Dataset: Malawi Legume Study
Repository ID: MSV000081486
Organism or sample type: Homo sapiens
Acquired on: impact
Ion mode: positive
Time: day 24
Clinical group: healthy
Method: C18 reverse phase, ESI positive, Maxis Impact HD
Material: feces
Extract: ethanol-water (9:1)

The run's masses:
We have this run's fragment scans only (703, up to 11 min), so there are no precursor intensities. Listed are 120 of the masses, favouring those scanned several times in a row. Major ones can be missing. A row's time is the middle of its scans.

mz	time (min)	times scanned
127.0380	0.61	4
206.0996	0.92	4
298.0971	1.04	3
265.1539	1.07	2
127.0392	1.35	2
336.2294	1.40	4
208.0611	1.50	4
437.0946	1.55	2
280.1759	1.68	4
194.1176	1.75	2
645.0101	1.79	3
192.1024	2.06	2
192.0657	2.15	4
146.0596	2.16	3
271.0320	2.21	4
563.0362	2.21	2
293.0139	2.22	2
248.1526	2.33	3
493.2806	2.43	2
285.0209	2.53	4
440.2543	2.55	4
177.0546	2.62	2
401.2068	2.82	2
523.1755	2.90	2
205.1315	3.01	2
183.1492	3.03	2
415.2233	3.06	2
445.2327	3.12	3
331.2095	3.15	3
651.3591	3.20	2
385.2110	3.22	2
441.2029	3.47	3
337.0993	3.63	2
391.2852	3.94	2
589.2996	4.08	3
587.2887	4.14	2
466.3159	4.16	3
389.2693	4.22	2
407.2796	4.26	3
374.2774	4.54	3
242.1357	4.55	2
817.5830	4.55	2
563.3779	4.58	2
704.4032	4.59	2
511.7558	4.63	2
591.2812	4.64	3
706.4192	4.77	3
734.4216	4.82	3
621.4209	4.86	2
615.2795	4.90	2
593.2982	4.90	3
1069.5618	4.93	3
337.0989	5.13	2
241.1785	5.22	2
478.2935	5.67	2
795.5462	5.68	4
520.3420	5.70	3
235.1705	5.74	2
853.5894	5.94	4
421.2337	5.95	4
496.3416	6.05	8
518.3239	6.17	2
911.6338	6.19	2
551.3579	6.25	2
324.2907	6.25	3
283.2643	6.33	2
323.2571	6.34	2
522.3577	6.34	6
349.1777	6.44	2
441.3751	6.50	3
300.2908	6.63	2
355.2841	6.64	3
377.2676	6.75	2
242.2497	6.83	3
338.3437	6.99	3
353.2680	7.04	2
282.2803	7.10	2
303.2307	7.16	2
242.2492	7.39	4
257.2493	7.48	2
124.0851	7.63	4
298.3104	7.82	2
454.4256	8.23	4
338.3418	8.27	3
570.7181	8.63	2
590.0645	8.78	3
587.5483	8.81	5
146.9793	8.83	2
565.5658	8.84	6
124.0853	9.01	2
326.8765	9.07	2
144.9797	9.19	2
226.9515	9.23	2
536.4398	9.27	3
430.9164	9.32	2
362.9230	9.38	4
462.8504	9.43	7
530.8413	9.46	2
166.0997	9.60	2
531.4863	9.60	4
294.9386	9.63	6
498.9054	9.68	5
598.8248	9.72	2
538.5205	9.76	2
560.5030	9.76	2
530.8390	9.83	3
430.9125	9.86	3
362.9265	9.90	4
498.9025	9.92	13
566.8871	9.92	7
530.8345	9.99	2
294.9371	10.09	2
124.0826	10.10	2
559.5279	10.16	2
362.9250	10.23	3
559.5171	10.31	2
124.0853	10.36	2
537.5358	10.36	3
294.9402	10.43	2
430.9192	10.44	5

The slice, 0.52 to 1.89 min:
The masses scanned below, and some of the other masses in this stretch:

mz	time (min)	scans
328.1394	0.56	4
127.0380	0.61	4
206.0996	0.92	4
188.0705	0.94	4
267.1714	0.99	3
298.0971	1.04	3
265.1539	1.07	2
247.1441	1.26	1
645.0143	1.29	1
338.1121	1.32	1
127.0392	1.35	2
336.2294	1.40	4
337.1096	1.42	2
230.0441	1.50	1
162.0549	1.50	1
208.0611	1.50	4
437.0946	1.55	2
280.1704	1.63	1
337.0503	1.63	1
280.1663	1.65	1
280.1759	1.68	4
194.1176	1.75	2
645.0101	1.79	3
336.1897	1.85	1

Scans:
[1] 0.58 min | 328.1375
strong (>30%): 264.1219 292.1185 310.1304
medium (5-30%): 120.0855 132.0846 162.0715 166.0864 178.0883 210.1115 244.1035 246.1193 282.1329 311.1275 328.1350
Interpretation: Tentative composition C15H22NO7+. Confidence 0.62.
Peak formulas, by exact mass: 166.0864 C9H12NO2+; 210.1115 C11H16NO3+; 264.1219 C14H18NO4+; 282.1329 C14H20NO5+; 292.1185 C15H18NO5+; 310.1304 C15H20NO6+

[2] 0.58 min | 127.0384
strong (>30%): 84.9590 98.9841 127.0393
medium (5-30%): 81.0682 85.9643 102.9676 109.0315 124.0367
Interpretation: Tentative composition C6H7O3+. A better scan would help confirm this. Some main peaks are unassigned, so the spectrum may be mixed.

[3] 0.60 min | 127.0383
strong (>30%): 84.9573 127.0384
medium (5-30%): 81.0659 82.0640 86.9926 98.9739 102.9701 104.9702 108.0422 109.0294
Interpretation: Composition C6H7O3+; not identified further.

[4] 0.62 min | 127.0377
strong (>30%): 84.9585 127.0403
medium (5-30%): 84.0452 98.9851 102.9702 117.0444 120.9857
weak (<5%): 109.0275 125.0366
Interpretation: Likely inorganic or metal-containing ion. Confidence 0.80.

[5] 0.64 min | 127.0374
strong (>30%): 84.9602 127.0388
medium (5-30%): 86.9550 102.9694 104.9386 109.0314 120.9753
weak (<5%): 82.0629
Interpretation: Likely inorganic or metal-containing ion. Confidence 0.80.

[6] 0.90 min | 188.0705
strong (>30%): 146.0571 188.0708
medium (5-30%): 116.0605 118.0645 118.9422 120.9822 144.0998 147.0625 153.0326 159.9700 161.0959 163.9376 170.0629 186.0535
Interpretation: Composition C11H10NO2+; not identified further.

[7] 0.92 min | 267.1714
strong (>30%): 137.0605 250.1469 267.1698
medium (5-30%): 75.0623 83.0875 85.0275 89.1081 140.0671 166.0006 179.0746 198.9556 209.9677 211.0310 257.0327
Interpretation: Tentative composition C14H23N2O3+. A better scan would help confirm this.

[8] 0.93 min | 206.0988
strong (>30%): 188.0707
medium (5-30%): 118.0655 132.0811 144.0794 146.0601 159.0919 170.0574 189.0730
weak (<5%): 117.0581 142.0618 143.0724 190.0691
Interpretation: By mass alone: 132.0811 C9H10N+, 118.0655 C8H8N+.

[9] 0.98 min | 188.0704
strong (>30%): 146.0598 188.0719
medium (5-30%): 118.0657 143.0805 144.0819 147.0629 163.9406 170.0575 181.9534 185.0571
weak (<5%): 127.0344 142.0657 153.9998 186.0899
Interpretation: Composition C11H10NO2+; not identified further. Confidence 0.99.
Peak formulas, by exact mass: 118.0657 C8H8N+; 142.0657 C10H8N+; 144.0819 C10H10N+; 146.0598 C9H8NO+; 188.0719 C11H10NO2+ precursor

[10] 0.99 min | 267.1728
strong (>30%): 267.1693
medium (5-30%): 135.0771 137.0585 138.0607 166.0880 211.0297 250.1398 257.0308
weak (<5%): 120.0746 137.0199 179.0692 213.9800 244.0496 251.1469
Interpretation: Tentative composition C14H23N2O3+. A better scan would help confirm this.

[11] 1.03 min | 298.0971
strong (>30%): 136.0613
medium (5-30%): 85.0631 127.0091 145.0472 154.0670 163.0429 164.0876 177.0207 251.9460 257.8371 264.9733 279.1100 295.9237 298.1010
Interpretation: [M+H]+ of C11H15N5O3S; a weak lead is 5'-methylthioadenosine, CSCC1OC(n2cnc3c(N)ncnc32)C(O)C1O or something close to it. Confidence 0.69. Likely class: 5'-deoxyribonucleosides.
Chance of each structure for C11H15N5O3S [M+H]+: 5'-methylthioadenosine, CSCC1OC(n2cnc3c(N)ncnc32)C(O)C1O: 0.34; CC1(n2cnc3c(N)ncnc32)OC(CO)C(O)C1S: 0.12; CSC1C(O)C(CO)OC1n1cnc2c(N)ncnc21: 0.09; none of these: 0.45
Peak formulas, by exact mass: 136.0613 C5H6N5+; 163.0429 C6H11O3S+

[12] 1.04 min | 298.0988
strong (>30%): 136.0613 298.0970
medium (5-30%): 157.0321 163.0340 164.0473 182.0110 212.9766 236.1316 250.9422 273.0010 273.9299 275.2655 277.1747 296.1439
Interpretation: C11H16N5O3S+; most likely C11H15N5O3S as [M+H]+. No structure assigned. A better scan would help confirm this. Confidence 0.73.
Chance of each structure for C11H15N5O3S [M+H]+: 5'-methylthioadenosine, CSCC1OC(n2cnc3c(N)ncnc32)C(O)C1O: 0.07; CSC1C(O)C(CO)OC1n1cnc2c(N)ncnc21: 0.06; 2-(6-aminopurin-9-yl)-5-(1-sulfanylethyl)oxolane-3,4-diol, CC(S)C1OC(n2cnc3c(N)ncnc32)C(O)C1O: 0.03; none of these: 0.84
Peak formulas, by exact mass: 136.0613 C5H6N5+; 157.0321 C7H9O2S+; 298.0970 C11H16N5O3S+ precursor

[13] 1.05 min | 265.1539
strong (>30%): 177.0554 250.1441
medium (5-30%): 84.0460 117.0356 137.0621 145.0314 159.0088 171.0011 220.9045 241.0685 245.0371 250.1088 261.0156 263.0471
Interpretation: [M+H]+ of C14H20N2O3; best candidate, uncertain: Feruloylputrescine, COc1cc(C=CC(=O)NCCCCN)ccc1O.

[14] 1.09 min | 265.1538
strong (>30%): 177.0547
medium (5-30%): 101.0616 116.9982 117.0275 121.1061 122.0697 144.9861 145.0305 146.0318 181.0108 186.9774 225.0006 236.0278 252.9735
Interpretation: [M+H]+ of C14H20N2O3; probably Feruloylputrescine, COc1cc(C=CC(=O)NCCCCN)ccc1O or a near isomer. Confidence 0.75. Likely class: Cinnamic acids and derivatives.
Chance of each structure for C14H20N2O3 [M+H]+: Feruloylputrescine, COc1cc(C=CC(=O)NCCCCN)ccc1O: 0.43; COc1ccc(C=CC(=O)NCCCCN)cc1O: 0.19; none of these: 0.38
Peak formulas, by exact mass: 177.0547 C10H9O3+

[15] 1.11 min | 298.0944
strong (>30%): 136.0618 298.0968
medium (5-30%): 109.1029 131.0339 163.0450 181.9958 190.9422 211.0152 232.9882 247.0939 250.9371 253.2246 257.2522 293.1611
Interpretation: C11H16N5O3S+; most likely C11H15N5O3S as [M+H]+. No structure assigned. A better scan would help confirm this. Confidence 0.90.
Peak formulas, by exact mass: 136.0618 C5H6N5+; 298.0968 C11H16N5O3S+ precursor

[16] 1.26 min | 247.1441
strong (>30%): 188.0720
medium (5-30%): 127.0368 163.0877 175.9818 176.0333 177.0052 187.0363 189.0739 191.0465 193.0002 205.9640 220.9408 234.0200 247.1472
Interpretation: Tentative composition C14H19N2O2+. Confidence 0.90.
Peak formulas, by exact mass: 163.0877 C9H11N2O+; 188.0720 C11H10NO2+; 247.1472 C14H19N2O2+ precursor

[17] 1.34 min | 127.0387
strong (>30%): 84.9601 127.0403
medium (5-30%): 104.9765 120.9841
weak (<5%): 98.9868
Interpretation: Tentative composition C6H7O3+.

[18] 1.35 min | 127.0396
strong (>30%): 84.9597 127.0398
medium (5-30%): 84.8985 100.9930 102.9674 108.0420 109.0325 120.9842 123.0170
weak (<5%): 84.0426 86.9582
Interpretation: Tentative composition C6H7O3+.

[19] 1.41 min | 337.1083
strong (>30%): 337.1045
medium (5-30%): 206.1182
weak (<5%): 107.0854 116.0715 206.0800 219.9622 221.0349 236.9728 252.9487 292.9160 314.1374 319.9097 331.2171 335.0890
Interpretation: By mass alone: 116.0715 C5H10NO2+, 107.0854 C8H11+.

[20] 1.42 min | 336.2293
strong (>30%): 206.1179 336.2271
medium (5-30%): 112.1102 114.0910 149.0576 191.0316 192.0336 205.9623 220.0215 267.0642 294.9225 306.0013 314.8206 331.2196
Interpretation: Composition C18H30N3O3+; not identified further. A better scan would help confirm this.

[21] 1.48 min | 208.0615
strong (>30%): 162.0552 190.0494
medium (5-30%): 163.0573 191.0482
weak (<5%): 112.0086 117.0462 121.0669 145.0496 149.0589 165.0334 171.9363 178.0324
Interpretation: C10H10NO4+; most likely C10H9NO4 as [M+H]+. No structure assigned. Confidence 0.96.
Chance of each structure for C10H9NO4 [M+H]+: 2-(6-hydroxy-2-oxo-1,3-dihydroindol-3-yl)acetic acid, O=C(O)CC1C(=O)Nc2cc(O)ccc21: 0.08; 2-(7-hydroxy-2-oxo-1,3-dihydroindol-3-yl)acetic acid, O=C(O)CC1C(=O)Nc2c(O)cccc21: 0.07; 2-(5-hydroxy-2-oxo-1,3-dihydroindol-3-yl)acetic acid, O=C(O)CC1C(=O)Nc2ccc(O)cc21 (in silico): 0.05; none of these: 0.80
Peak formulas, by exact mass: 162.0552 C9H8NO2+; 190.0494 C10H8NO3+

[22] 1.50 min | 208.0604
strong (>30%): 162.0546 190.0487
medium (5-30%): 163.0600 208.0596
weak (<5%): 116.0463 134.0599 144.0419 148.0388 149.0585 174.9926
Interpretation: C10H10NO4+; most likely C10H9NO4 as [M+H]+. No structure assigned. Confidence 0.97.
Chance of each structure for C10H9NO4 [M+H]+: 2-(6-hydroxy-2-oxo-1,3-dihydroindol-3-yl)acetic acid, O=C(O)CC1C(=O)Nc2cc(O)ccc21: 0.08; 2-(7-hydroxy-2-oxo-1,3-dihydroindol-3-yl)acetic acid, O=C(O)CC1C(=O)Nc2c(O)cccc21: 0.07; 2-(5-hydroxy-2-oxo-1,3-dihydroindol-3-yl)acetic acid, O=C(O)CC1C(=O)Nc2ccc(O)cc21 (in silico): 0.05; none of these: 0.80
Peak formulas, by exact mass: 162.0546 C9H8NO2+; 190.0487 C10H8NO3+; 208.0596 C10H10NO4+ precursor

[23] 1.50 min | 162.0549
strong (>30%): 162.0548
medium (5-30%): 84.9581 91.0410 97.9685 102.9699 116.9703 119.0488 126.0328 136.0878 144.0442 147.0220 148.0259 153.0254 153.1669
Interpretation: Tentative composition C9H8NO2+. May be an in-source fragment.

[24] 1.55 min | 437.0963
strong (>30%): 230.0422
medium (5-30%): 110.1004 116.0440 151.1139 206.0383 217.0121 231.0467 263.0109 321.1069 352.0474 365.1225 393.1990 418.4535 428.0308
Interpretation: Comes out with scan 21, and together they fit one molecule, C10H9NO4, as [M+H]+ there and [2M+Na]+ here. So this ion is probably C20H18N2NaO8+.
Peak formulas, by exact mass: 230.0422 C10H9NNaO4+; 352.0474 C18H10NO7+

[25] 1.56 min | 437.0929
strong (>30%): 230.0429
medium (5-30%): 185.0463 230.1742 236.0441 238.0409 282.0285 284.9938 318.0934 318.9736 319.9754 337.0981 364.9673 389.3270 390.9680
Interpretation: Elutes with scan 21, and the two masses fit one molecule, C10H9NO4, as [M+H]+ there and [2M+Na]+ here. The ion is then C20H18N2NaO8+.
Peak formulas, by exact mass: 230.0429 C10H9NNaO4+

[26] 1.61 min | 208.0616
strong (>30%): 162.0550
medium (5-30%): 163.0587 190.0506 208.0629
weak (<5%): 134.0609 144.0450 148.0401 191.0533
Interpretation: C10H10NO4+; most likely C10H9NO4 as [M+H]+. No structure assigned. Confidence 0.98.
Chance of each structure for C10H9NO4 [M+H]+: 2-(6-hydroxy-2-oxo-1,3-dihydroindol-3-yl)acetic acid, O=C(O)CC1C(=O)Nc2cc(O)ccc21: 0.08; 2-(7-hydroxy-2-oxo-1,3-dihydroindol-3-yl)acetic acid, O=C(O)CC1C(=O)Nc2c(O)cccc21: 0.07; 2-(5-hydroxy-2-oxo-1,3-dihydroindol-3-yl)acetic acid, O=C(O)CC1C(=O)Nc2ccc(O)cc21 (in silico): 0.05; none of these: 0.80
Peak formulas, by exact mass: 144.0450 C9H6NO+; 162.0550 C9H8NO2+; 190.0506 C10H8NO3+; 208.0629 C10H10NO4+ precursor

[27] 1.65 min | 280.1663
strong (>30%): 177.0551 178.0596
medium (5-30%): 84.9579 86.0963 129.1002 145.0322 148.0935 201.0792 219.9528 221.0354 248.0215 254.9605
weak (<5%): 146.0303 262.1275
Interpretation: Tentative composition C14H22N3O3+. Confidence 0.68.
Peak formulas, by exact mass: 86.0963 C5H12N+; 177.0551 C10H9O3+

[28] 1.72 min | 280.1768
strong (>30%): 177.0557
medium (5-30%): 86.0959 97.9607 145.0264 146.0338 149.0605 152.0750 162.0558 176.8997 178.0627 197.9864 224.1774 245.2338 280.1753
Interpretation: By mass alone: 86.0959 C5H12N+.

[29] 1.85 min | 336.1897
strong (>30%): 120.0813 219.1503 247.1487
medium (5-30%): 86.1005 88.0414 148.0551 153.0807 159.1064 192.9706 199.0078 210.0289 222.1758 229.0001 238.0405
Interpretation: Tentative composition C17H26N3O4+. A better scan would help confirm this. Some main peaks are unassigned, so the spectrum may be mixed.

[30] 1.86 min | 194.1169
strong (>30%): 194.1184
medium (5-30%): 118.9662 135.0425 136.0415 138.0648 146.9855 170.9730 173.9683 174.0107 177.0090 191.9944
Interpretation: Tentative composition C11H16NO2+. A better scan would help confirm this.

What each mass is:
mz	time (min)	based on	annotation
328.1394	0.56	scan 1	tentatively C15H22NO7+
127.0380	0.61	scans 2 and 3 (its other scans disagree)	tentatively C6H7O3+ (the spectrum may be mixed)
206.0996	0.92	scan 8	unknown
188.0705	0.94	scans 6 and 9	probably C11H10NO2+
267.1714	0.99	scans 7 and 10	tentatively C14H23N2O3+
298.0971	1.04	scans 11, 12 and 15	tentatively 5'-methylthioadenosine or an isomer, C11H15N5O3S [M+H]+
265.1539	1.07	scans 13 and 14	likely Feruloylputrescine or an isomer, C14H20N2O3 [M+H]+
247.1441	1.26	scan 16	tentatively C14H19N2O2+
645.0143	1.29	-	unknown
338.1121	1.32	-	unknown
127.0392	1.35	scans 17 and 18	tentatively C6H7O3+
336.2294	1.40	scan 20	probably C18H30N3O3+
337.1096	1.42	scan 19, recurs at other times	unknown (perhaps background, or a peak's tail)
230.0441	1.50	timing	probably [M+Na]+ of the molecule that gives 208.0611 (C10H9NO4)
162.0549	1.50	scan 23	tentatively C9H8NO2+
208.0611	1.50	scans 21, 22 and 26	probably C10H9NO4 [M+H]+
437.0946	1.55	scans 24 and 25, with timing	probably [2M+Na]+ of the molecule that gives 208.0611 (C10H9NO4)
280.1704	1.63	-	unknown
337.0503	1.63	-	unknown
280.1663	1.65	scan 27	tentatively C14H22N3O3+
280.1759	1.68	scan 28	unknown
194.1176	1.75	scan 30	tentatively C11H16NO2+
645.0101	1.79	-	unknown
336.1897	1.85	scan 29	tentatively C17H26N3O4+ (the spectrum may be mixed)

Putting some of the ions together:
- At 1.50 min, 3 masses probably come from one molecule, C10H9NO4: 208.0611 [M+H]+, 230.0441 [M+Na]+ and 437.0946 [2M+Na]+.